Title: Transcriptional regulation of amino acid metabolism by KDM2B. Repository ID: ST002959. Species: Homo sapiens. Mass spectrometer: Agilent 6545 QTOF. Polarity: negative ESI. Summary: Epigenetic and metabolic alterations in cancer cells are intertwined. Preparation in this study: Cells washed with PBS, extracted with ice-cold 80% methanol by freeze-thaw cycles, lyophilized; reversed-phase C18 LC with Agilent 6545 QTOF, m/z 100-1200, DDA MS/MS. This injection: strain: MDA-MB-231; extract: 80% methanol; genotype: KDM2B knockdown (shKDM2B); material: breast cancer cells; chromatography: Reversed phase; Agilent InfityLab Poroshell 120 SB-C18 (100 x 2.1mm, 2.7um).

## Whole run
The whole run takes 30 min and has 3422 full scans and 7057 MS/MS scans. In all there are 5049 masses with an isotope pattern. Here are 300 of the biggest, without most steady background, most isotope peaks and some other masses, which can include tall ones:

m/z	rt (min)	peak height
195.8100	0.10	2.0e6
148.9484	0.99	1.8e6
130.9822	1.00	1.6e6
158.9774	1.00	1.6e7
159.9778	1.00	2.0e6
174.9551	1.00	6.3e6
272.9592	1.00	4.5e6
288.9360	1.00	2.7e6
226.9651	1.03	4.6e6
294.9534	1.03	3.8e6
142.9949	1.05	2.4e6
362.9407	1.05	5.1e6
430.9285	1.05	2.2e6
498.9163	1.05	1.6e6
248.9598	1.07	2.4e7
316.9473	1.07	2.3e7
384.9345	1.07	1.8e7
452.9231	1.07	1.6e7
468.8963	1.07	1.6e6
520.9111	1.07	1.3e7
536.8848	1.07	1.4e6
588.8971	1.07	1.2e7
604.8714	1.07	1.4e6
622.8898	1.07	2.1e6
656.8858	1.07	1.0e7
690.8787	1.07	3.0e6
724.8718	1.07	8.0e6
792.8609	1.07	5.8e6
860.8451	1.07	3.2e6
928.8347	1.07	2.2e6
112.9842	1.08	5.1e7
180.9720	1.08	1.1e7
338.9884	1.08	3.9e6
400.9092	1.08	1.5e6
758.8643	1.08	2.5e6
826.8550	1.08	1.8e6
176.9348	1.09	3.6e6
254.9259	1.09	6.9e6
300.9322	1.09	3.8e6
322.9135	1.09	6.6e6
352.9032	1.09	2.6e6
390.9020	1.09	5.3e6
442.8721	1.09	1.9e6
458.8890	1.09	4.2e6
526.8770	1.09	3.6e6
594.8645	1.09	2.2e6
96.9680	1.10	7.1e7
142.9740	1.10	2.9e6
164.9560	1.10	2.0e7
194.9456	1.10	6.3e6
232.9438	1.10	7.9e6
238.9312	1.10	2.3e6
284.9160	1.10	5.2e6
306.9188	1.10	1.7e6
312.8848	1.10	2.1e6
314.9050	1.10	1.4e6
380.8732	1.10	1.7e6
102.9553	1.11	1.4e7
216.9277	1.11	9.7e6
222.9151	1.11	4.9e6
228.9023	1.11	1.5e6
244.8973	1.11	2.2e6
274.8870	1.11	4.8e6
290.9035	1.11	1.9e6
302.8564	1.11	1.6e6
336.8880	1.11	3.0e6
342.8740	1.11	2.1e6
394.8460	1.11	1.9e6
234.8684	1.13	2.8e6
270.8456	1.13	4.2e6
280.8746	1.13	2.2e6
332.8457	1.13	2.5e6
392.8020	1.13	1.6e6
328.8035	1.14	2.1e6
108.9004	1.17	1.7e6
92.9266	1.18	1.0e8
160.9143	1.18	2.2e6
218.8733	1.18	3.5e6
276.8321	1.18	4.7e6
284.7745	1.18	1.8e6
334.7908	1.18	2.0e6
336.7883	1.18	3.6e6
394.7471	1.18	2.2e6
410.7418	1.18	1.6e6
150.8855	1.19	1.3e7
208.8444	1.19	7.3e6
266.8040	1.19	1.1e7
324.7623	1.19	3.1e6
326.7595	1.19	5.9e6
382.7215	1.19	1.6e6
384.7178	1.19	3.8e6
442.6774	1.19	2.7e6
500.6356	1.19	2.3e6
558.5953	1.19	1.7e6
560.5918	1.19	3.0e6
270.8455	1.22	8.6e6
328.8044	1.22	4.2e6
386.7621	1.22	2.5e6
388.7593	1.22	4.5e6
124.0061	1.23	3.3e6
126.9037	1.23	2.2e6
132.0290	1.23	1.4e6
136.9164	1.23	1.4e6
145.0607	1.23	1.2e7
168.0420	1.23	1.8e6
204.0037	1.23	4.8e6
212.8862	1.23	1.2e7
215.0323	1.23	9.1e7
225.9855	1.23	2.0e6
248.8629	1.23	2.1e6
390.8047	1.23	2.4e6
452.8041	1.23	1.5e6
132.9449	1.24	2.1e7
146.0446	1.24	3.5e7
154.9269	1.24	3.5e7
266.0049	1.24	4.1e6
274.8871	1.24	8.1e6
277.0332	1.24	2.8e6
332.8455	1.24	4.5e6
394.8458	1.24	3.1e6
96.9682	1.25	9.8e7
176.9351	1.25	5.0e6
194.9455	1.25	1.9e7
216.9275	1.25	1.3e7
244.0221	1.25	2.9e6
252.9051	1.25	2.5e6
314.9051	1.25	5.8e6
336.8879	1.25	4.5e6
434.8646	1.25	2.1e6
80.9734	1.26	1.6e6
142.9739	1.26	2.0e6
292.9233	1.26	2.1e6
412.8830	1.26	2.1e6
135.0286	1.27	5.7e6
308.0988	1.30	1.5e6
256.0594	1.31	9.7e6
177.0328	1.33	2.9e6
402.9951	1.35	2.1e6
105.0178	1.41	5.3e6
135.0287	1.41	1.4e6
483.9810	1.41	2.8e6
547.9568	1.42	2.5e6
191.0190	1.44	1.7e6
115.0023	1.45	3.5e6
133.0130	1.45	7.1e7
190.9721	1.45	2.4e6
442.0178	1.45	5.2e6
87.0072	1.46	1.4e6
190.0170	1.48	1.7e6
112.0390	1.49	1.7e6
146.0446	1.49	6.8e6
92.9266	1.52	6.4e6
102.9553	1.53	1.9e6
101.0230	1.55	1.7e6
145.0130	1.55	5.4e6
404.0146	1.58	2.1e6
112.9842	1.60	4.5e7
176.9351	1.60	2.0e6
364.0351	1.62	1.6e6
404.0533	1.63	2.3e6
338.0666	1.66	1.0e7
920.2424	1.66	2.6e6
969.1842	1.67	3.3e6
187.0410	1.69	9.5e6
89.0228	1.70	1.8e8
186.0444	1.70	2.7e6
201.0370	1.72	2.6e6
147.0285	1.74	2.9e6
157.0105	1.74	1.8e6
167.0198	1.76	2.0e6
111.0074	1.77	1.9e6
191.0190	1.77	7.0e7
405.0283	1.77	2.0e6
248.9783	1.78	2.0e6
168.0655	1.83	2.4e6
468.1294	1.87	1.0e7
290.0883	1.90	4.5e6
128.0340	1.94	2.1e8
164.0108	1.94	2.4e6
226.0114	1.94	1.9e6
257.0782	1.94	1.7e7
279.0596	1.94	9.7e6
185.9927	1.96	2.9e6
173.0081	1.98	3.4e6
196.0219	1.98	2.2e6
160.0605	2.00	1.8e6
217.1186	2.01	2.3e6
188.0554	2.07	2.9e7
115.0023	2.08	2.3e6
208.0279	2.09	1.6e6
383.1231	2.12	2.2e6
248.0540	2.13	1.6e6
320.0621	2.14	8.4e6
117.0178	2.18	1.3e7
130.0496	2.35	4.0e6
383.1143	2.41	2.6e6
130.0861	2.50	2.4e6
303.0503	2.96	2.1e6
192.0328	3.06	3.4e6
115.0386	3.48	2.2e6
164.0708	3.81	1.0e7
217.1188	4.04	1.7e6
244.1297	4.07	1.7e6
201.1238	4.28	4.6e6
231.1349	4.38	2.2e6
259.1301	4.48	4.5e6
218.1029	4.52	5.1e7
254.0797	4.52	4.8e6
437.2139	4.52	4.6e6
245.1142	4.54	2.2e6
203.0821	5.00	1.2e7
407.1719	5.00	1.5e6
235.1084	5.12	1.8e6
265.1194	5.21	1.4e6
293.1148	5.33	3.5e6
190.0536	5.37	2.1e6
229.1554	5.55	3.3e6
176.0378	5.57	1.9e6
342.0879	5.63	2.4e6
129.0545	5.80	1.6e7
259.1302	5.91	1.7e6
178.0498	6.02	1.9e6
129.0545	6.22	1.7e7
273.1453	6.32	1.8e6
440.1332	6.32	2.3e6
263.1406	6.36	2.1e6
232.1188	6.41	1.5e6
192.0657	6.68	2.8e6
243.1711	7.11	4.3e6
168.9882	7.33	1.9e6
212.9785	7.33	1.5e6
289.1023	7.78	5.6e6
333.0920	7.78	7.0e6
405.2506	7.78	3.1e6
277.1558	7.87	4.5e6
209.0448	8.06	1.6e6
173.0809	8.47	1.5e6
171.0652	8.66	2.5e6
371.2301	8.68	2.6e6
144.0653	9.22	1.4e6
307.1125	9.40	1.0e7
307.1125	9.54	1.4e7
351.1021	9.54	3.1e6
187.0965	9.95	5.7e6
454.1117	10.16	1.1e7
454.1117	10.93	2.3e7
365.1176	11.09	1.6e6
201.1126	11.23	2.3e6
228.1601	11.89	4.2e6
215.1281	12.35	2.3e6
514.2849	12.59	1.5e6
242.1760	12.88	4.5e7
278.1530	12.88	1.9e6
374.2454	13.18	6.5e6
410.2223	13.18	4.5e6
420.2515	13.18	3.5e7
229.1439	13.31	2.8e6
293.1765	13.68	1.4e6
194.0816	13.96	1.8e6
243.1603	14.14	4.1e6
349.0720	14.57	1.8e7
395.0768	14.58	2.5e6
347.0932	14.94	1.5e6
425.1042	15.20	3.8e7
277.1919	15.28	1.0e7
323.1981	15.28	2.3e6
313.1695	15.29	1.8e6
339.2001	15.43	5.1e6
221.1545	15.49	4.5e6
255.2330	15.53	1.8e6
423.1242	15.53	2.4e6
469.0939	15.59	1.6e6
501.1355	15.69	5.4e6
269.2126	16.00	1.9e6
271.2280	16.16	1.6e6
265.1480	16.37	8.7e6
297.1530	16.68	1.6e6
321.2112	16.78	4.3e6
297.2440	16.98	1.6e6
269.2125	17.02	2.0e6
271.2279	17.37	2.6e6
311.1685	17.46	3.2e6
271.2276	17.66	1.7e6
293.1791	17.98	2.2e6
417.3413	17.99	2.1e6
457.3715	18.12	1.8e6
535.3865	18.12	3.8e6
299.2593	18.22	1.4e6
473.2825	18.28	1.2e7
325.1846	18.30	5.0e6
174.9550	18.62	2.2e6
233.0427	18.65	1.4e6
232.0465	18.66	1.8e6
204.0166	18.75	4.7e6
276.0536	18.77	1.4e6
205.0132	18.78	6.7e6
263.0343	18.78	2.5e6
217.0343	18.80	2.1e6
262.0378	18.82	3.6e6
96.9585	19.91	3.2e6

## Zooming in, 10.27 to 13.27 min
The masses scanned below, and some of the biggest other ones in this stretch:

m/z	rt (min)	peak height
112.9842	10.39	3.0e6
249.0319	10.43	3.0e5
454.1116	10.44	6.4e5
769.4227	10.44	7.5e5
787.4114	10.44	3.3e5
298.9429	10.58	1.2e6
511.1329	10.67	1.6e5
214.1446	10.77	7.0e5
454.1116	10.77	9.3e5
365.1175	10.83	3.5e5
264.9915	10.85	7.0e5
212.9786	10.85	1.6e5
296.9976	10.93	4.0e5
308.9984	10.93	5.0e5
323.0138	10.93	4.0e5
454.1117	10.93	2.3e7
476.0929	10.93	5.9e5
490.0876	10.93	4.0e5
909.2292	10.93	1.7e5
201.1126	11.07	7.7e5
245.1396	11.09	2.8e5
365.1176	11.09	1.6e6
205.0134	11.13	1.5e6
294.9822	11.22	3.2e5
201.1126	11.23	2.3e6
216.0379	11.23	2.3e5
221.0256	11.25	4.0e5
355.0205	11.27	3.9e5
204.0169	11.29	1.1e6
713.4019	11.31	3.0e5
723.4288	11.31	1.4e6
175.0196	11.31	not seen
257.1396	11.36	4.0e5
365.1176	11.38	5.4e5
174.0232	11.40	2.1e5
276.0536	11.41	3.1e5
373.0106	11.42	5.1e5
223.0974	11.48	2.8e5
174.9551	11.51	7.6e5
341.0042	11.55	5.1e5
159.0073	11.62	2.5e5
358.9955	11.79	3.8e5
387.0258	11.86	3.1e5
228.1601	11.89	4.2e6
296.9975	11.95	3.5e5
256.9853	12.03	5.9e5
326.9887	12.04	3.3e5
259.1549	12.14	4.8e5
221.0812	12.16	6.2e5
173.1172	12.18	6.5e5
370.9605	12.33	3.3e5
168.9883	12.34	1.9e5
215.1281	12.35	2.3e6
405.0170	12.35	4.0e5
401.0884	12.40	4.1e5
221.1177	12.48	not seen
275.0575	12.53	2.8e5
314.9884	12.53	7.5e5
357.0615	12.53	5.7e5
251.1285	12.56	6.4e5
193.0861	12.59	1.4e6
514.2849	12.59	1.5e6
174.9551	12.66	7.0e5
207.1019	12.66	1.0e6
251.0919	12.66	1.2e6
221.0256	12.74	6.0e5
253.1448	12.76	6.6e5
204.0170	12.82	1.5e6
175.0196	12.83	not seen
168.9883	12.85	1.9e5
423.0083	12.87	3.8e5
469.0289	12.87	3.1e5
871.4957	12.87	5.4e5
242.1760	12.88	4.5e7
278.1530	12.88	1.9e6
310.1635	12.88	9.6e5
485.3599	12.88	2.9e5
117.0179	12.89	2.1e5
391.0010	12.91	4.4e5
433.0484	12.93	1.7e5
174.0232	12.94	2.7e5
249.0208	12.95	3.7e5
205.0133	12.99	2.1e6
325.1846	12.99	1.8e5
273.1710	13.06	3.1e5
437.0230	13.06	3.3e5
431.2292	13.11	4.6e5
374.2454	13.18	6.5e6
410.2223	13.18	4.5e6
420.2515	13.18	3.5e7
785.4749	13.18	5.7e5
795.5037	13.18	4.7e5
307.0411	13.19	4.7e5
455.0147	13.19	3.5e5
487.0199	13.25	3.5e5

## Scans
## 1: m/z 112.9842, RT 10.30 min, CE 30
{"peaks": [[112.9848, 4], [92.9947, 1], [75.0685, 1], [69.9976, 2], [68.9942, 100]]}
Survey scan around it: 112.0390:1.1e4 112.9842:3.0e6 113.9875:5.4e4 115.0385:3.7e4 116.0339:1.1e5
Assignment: Likely formula C2HF3O2 ([M-H]-, ion C2F3O2-). (p = 0.81).
Peaks: m/z 68.9942 CF3- (CO2 lost); m/z 112.9848 C2F3O2- precursor
Ranked candidates for C2HF3O2 [M-H]-: Trifluoroacetic acid, O=C(O)C(F)(F)F (0.30); 2,2-difluoro-2-hydroxyacetyl fluoride, O=C(F)C(O)(F)F (0.04); none of these (0.66)

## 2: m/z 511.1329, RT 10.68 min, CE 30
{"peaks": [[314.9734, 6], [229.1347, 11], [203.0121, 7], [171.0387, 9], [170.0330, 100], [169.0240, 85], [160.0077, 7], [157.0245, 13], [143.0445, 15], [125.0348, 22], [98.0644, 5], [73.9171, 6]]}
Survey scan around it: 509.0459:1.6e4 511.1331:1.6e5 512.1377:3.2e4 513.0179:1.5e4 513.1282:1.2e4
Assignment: No formula scored well. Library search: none.

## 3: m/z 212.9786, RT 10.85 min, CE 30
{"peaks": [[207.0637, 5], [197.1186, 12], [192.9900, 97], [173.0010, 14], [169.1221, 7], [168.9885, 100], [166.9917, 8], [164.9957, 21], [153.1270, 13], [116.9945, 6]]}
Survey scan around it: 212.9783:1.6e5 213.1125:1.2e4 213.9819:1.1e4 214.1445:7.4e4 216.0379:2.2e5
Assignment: Precursor loses CO2 to 168.9885. No formula scored well. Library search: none.

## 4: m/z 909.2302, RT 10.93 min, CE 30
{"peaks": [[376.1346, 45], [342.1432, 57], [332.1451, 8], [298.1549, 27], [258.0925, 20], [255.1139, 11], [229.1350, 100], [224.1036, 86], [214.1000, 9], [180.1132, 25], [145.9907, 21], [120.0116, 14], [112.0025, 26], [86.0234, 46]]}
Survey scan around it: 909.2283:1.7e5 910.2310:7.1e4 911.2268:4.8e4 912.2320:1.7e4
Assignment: No formula scored well. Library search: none.

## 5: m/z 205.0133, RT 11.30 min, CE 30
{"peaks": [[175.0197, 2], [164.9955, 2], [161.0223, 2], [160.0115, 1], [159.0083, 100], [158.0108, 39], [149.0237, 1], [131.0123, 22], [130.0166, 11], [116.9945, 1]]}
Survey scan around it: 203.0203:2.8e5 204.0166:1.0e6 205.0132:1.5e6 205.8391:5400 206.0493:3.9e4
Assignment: Ion formula probably C10H5O5-. Another ion of the same compound would help confirm this. (p = 0.60)

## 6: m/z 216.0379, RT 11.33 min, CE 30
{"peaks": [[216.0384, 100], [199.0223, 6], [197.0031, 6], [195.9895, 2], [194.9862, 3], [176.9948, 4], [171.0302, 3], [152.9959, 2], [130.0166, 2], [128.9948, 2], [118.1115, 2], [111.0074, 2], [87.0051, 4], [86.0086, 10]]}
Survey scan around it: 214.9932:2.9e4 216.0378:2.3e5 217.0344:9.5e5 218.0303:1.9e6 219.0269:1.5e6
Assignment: No formula scored well. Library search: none.

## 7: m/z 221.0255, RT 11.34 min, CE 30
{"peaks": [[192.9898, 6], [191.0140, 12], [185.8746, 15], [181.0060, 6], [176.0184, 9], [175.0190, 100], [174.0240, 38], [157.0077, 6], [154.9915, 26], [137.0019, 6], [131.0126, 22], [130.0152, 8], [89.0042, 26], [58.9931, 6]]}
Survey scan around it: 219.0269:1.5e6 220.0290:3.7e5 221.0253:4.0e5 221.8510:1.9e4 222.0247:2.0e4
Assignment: Precursor loses CH2O to 191.0140, CH2O2 to 175.0190. No formula scored well. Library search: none.

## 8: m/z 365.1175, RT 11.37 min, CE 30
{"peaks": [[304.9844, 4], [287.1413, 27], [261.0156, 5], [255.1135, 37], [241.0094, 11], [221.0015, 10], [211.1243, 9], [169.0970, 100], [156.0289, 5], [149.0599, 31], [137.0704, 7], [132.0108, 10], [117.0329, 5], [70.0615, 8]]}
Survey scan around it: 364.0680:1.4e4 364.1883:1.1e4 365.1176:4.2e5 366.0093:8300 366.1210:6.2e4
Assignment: Tentatively COC(=O)C(NC(=O)Cc1ccccc1)C1NC(C(=O)O)C(C)(C)S1 (C17H22N2O5S, [M-H]-). (p = 0.54).
Peaks: m/z 117.0329 C8H5O-; m/z 132.0108 C4H6NO2S-; m/z 137.0704 C7H9N2O-; m/z 149.0599 C9H9O2-; m/z 156.0289 C6H6NO4-; m/z 169.0970 C8H13N2O2-; m/z 221.0015 C9H5N2O3S-
Ranked candidates for C17H22N2O5S [M-H]-: COC(=O)C(NC(=O)Cc1ccccc1)C1NC(C(=O)O)C(C)(C)S1 (0.54); COC(=O)C(=CNC(C(=O)O)C(C)(C)S)NC(=O)Cc1ccccc1 (0.06); none of these (0.40)

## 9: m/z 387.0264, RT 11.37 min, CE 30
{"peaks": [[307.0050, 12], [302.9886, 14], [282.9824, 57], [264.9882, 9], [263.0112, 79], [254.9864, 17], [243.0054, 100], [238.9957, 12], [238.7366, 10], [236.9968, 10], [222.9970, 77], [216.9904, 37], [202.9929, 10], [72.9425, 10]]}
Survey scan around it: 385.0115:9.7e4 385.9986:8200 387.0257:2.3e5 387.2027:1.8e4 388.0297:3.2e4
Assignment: Tentative formulas, best first: C15H10F3N2O5S- 0.28. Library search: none.

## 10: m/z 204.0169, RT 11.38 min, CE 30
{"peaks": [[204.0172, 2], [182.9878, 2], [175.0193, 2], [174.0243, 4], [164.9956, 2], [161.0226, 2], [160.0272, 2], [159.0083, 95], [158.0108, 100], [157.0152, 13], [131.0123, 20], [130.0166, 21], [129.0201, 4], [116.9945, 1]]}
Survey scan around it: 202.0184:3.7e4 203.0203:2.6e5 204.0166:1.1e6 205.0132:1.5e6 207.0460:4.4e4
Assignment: Precursor loses CH2O2 to 158.0108, C2H2O3 to 130.0166. No formula scored well. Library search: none.

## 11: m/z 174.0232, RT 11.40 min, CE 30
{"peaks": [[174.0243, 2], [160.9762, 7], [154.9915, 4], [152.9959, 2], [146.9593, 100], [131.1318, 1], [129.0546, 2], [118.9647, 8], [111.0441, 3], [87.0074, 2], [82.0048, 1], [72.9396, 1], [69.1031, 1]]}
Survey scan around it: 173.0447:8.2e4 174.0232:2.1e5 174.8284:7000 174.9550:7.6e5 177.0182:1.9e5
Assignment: Likely inorganic or metal-containing ion. (p = 0.80)

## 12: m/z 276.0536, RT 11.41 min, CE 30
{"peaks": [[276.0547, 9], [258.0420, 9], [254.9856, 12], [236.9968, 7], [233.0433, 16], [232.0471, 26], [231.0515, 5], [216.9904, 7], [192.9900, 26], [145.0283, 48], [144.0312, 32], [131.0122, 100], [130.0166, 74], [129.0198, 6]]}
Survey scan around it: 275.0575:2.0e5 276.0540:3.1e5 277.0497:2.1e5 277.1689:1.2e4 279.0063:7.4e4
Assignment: Tentative formulas, best first: C13H11ClN3O2- 0.22. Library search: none.

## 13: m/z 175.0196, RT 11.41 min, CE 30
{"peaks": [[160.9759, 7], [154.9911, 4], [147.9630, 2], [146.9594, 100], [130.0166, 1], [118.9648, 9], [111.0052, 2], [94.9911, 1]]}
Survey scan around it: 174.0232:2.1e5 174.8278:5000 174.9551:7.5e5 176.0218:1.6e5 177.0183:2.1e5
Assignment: Likely inorganic or metal-containing ion. (p = 0.80)

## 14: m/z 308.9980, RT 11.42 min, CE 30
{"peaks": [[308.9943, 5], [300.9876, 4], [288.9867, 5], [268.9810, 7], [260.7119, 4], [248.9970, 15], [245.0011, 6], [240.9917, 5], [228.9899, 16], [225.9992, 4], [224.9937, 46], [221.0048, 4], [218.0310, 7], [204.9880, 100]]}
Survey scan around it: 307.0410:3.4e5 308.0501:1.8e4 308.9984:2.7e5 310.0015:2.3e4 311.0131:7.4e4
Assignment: Likely formula C6H5F7O2 ([M-H+HCOONa]-, ion C7H5F7NaO4-). Another ion of the same compound would help confirm this. (p = 0.73).
Peaks: m/z 224.9937 C6H3F5NaO2- (CH2F2O2 lost); m/z 240.9917 C5H3F6O4- (C2H2FNa lost); m/z 248.9970 C7H3F6O3-; m/z 308.9943 C7H5F7NaO4- precursor

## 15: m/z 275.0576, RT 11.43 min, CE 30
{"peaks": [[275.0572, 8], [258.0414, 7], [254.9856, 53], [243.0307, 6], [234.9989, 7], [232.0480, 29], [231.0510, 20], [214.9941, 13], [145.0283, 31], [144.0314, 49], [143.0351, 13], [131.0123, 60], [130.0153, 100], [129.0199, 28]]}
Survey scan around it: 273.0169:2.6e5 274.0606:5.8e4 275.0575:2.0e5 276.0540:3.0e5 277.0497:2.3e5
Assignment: Likely nickel adduct ion: NiC12H15N3O-. (p = 0.51)

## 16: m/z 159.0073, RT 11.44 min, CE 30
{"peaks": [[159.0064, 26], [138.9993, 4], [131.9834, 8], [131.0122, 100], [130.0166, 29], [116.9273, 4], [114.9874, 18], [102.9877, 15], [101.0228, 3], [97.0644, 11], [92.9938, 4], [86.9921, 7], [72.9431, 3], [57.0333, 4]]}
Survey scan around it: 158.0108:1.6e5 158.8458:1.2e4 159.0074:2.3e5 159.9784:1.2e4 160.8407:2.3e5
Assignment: Likely formula C9H4O3 ([M-H]-, ion C9H3O3-). (p = 0.83)

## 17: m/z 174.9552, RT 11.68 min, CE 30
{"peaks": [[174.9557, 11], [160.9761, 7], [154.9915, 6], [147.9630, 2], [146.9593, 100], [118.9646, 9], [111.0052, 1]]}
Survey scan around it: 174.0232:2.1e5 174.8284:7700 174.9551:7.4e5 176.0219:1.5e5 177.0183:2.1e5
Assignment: Likely calcium adduct ion: CaC3H3O6-. This scan alone may not settle the call. (p = 0.84)

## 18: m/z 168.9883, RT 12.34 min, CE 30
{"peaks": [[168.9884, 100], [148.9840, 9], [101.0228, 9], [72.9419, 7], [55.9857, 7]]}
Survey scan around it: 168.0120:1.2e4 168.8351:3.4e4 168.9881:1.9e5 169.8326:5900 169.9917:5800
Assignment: Likely inorganic or metal-containing ion. (p = 0.65)

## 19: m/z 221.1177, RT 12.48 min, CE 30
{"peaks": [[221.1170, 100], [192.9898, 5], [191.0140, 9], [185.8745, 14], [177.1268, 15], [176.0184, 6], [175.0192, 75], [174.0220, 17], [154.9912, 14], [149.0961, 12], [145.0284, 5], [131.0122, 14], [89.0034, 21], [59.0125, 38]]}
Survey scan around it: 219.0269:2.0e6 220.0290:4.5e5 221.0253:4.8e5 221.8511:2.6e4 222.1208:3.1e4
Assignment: Precursor loses CO2 to 177.1268. No formula scored well. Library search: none.

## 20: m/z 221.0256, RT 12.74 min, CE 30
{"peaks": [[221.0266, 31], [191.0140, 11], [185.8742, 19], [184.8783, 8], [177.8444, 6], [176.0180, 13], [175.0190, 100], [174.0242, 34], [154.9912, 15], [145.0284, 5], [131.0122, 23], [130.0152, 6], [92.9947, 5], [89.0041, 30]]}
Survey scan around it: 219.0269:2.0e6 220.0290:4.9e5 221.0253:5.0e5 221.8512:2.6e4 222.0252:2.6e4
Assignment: Precursor loses CH2O to 191.0140, CH2O2 to 175.0190. No formula scored well. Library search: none.

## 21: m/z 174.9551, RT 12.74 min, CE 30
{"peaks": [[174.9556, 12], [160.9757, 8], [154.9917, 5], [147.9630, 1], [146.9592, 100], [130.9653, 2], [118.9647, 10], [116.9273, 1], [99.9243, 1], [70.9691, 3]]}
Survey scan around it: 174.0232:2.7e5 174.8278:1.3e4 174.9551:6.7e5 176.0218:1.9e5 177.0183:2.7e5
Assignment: Likely calcium adduct ion: CaC3H3O6-. This scan alone may not settle the call. (p = 0.85)

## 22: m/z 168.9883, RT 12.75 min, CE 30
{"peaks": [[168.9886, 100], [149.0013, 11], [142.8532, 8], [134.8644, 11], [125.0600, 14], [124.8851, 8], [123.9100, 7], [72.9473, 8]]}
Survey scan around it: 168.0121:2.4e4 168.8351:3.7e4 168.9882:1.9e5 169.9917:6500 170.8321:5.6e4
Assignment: Likely inorganic or metal-containing ion. (p = 0.65)

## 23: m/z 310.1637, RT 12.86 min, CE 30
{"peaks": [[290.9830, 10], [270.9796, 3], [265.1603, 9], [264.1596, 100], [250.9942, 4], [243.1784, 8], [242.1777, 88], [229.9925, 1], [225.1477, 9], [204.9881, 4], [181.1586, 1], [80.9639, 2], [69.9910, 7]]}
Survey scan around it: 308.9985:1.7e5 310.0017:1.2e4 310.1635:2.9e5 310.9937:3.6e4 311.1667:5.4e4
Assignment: Ion formula C14H25NNaO5-; adduct and structure open. Another ion of the same compound would help confirm this.

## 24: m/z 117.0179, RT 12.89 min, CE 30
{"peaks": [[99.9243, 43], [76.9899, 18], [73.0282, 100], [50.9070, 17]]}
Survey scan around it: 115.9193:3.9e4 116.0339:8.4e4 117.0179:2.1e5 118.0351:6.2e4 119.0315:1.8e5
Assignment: Likely inorganic or metal-containing ion. This scan alone may not settle the call. (p = 0.78)

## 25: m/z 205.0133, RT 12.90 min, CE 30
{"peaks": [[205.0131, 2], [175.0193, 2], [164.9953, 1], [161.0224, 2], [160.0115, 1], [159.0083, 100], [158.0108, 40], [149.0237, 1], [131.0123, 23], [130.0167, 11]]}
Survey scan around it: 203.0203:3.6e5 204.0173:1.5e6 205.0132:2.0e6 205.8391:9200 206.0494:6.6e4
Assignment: Ion formula probably C10H5O5-. Another ion of the same compound would help confirm this. (p = 0.68)

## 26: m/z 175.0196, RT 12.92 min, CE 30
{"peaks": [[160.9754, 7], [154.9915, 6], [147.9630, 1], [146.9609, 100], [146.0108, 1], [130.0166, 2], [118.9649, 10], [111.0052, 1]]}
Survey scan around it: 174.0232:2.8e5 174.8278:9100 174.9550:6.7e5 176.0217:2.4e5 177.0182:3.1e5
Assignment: Likely inorganic or metal-containing ion. (p = 0.80)

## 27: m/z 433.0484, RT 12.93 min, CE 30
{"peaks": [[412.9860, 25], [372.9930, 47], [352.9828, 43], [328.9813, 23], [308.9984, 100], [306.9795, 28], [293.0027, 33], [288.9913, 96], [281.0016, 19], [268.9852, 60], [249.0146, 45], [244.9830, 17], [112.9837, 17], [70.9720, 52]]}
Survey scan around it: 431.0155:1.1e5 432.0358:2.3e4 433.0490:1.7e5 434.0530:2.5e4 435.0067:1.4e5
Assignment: Tentative formulas, best first: C14H17N4O8S2- 0.08. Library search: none.

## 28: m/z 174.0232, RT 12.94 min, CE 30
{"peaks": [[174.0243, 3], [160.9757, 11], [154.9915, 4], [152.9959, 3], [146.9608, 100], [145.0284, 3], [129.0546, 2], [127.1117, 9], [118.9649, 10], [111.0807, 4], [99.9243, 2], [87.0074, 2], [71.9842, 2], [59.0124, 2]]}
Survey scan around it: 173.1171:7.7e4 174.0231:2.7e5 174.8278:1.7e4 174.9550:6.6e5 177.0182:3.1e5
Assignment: Likely inorganic or metal-containing ion. (p = 0.80)

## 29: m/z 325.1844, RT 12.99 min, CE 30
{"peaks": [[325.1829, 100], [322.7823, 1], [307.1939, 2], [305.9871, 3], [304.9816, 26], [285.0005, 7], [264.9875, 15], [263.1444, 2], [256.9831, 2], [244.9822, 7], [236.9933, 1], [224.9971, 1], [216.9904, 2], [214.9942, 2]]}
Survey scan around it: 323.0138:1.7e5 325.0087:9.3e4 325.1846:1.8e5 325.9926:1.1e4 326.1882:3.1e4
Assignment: Ion formula probably C18H29O3S-.

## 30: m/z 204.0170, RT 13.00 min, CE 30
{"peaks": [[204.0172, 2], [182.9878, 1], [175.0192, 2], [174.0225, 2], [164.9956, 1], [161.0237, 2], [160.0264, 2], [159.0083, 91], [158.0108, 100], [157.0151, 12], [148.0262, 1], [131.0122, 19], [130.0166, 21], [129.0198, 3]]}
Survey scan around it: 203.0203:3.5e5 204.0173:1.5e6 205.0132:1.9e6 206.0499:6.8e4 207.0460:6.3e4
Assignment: Precursor loses CH2O2 to 158.0108, C2H2O3 to 130.0166. Tentative formulas, best first: C5H7N3O4P- 0.23. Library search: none.

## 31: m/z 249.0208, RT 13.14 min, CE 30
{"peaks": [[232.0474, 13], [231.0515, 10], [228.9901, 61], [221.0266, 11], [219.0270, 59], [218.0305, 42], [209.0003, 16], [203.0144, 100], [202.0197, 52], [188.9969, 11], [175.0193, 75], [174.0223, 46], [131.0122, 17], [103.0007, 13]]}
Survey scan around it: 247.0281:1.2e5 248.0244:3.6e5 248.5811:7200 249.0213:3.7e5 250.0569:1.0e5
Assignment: Precursor loses CH2O2 to 203.0144, C2H2O3 to 175.0193. No formula scored well. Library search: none.

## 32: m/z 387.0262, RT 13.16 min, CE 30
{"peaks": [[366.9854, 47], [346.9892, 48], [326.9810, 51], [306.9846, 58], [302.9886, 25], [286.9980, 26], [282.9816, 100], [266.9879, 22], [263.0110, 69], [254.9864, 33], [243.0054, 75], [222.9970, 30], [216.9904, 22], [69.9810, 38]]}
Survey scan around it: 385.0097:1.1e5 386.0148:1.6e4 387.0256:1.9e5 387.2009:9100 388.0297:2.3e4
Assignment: Tentative formulas, best first: C15H10F3N2O5S- 0.30. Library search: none.

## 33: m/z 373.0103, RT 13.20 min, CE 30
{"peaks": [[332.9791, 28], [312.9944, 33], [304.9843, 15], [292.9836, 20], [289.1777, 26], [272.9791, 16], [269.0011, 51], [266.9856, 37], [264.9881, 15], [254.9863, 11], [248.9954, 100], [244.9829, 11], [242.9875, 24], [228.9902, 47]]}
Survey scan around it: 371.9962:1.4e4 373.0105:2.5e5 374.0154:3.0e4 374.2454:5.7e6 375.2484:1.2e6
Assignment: Likely metal adduct ion. (p = 0.61)

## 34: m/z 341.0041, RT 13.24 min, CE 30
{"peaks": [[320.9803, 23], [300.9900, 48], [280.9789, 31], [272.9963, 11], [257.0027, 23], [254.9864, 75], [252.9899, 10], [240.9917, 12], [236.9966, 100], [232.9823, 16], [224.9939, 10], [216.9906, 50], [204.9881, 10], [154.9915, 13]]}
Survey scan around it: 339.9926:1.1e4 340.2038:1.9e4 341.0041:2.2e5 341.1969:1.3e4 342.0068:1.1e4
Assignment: Likely metal adduct ion. (p = 0.52)

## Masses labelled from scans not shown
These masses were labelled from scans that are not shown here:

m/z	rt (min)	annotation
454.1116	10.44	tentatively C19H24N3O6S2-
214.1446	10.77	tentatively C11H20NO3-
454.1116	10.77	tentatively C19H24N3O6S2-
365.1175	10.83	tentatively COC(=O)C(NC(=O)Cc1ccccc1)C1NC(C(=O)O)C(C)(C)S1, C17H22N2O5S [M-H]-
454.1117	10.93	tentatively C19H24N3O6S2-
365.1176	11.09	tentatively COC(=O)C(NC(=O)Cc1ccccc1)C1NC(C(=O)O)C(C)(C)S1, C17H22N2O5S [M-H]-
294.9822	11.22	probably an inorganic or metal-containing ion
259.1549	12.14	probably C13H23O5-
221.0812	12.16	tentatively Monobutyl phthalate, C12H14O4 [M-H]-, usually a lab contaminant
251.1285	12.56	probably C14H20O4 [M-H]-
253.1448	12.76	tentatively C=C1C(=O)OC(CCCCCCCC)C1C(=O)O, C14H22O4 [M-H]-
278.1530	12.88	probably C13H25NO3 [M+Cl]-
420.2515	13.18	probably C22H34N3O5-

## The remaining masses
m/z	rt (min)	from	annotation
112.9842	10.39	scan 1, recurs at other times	probably C2HF3O2 [M-H]- (perhaps background, or a peak's tail)
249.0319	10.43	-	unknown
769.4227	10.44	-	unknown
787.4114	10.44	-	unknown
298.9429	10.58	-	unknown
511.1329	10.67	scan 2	unknown
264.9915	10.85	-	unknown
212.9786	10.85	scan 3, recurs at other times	unknown (perhaps background, or a peak's tail)
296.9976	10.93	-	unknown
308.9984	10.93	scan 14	probably C6H5F7O2 [M-H+HCOONa]-
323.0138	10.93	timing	probably [M-H+CH3COONa]- of the molecule that gives 308.9984 (C6H5F7O2)
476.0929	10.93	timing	probably [M+Na-2H]- of the molecule that gives 454.1117 (tentatively C19H25N3O6S2)
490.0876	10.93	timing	probably [M+Cl]- of the molecule that gives 454.1117 (tentatively C19H25N3O6S2)
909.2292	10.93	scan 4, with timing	probably [2M-H]- of the molecule that gives 454.1117 (tentatively C19H25N3O6S2)
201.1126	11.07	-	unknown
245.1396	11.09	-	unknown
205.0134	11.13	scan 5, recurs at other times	tentatively C10H5O5- (perhaps background, or a peak's tail)
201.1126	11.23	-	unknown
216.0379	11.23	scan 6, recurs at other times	unknown (perhaps background, or a peak's tail)
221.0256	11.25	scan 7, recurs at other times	unknown (perhaps background, or a peak's tail)
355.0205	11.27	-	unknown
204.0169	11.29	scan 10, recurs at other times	unknown (perhaps background, or a peak's tail)
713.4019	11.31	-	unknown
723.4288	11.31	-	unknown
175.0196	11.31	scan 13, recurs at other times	probably an inorganic or metal-containing ion (not in the survey scan, so doubtful) (perhaps background, or a peak's tail)
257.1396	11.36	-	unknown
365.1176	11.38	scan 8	tentatively COC(=O)C(NC(=O)Cc1ccccc1)C1NC(C(=O)O)C(C)(C)S1, C17H22N2O5S [M-H]-
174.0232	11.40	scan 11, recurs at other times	probably an inorganic or metal-containing ion (perhaps background, or a peak's tail)
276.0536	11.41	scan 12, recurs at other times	unknown (perhaps background, or a peak's tail)
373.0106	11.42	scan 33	probably a metal adduct ion
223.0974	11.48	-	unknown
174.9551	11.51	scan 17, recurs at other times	probably a calcium adduct ion (perhaps background, or a peak's tail)
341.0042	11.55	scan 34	probably a metal adduct ion
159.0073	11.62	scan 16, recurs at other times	probably C9H4O3 [M-H]- (perhaps background, or a peak's tail)
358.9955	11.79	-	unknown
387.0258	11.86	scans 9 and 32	unknown
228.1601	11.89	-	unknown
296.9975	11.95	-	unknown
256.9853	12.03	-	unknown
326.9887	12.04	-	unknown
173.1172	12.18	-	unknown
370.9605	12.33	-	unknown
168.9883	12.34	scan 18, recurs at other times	probably an inorganic or metal-containing ion (perhaps background, or a peak's tail)
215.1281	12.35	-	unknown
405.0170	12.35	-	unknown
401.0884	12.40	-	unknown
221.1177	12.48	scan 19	unknown
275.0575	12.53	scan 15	probably a nickel adduct ion
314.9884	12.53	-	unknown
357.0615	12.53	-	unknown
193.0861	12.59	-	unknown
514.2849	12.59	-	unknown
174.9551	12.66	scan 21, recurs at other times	probably a calcium adduct ion (perhaps background, or a peak's tail)
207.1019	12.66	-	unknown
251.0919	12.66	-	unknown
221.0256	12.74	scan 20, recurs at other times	unknown (perhaps background, or a peak's tail)
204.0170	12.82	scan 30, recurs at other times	unknown (perhaps background, or a peak's tail)
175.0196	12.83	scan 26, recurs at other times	probably an inorganic or metal-containing ion (not in the survey scan, so doubtful) (perhaps background, or a peak's tail)
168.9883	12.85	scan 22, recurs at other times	probably an inorganic or metal-containing ion (perhaps background, or a peak's tail)
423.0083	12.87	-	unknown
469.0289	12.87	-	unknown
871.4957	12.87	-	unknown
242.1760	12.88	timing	probably [M-H]- of the molecule that gives 278.1530 (C13H25NO3)
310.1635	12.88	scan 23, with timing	probably [M-H+HCOONa]- of the molecule that gives 278.1530 (C13H25NO3)
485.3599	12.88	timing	probably [2M-H]- of the molecule that gives 278.1530 (C13H25NO3)
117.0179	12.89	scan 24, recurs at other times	probably an inorganic or metal-containing ion (perhaps background, or a peak's tail)
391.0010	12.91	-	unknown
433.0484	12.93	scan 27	unknown
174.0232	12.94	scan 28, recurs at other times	probably an inorganic or metal-containing ion (perhaps background, or a peak's tail)
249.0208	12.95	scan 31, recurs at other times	unknown (perhaps background, or a peak's tail)
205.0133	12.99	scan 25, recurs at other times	tentatively C10H5O5- (perhaps background, or a peak's tail)
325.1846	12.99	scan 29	tentatively C18H29O3S-
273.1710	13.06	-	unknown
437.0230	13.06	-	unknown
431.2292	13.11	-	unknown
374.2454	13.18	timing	probably [M-H]- of the molecule that gives 420.2515 (C21H33N3O3)
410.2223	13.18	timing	probably [M+Cl]- of the molecule that gives 420.2515 (C21H33N3O3)
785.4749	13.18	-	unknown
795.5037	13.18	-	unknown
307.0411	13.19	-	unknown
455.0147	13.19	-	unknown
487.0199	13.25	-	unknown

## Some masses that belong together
- At 10.93 min, 2 masses probably come from one molecule, C6H5F7O2: 308.9984 [M-H+HCOONa]- and 323.0138 [M-H+CH3COONa]-.
- At 10.93 min, 4 masses probably come from one molecule, C19H25N3O6S2: 454.1117 [M-H]-, 490.0876 [M+Cl]-, 476.0929 [M+Na-2H]- and 909.2292 [2M-H]-.
- At 12.88 min, 4 masses probably come from one molecule, C13H25NO3: 278.1530 [M+Cl]-, 242.1760 [M-H]-, 310.1635 [M-H+HCOONa]- and 485.3599 [2M-H]-.
- At 13.18 min, 3 masses probably come from one molecule, C21H33N3O3: 420.2515 [M+HCOO]-, 374.2454 [M-H]- and 410.2223 [M+Cl]-.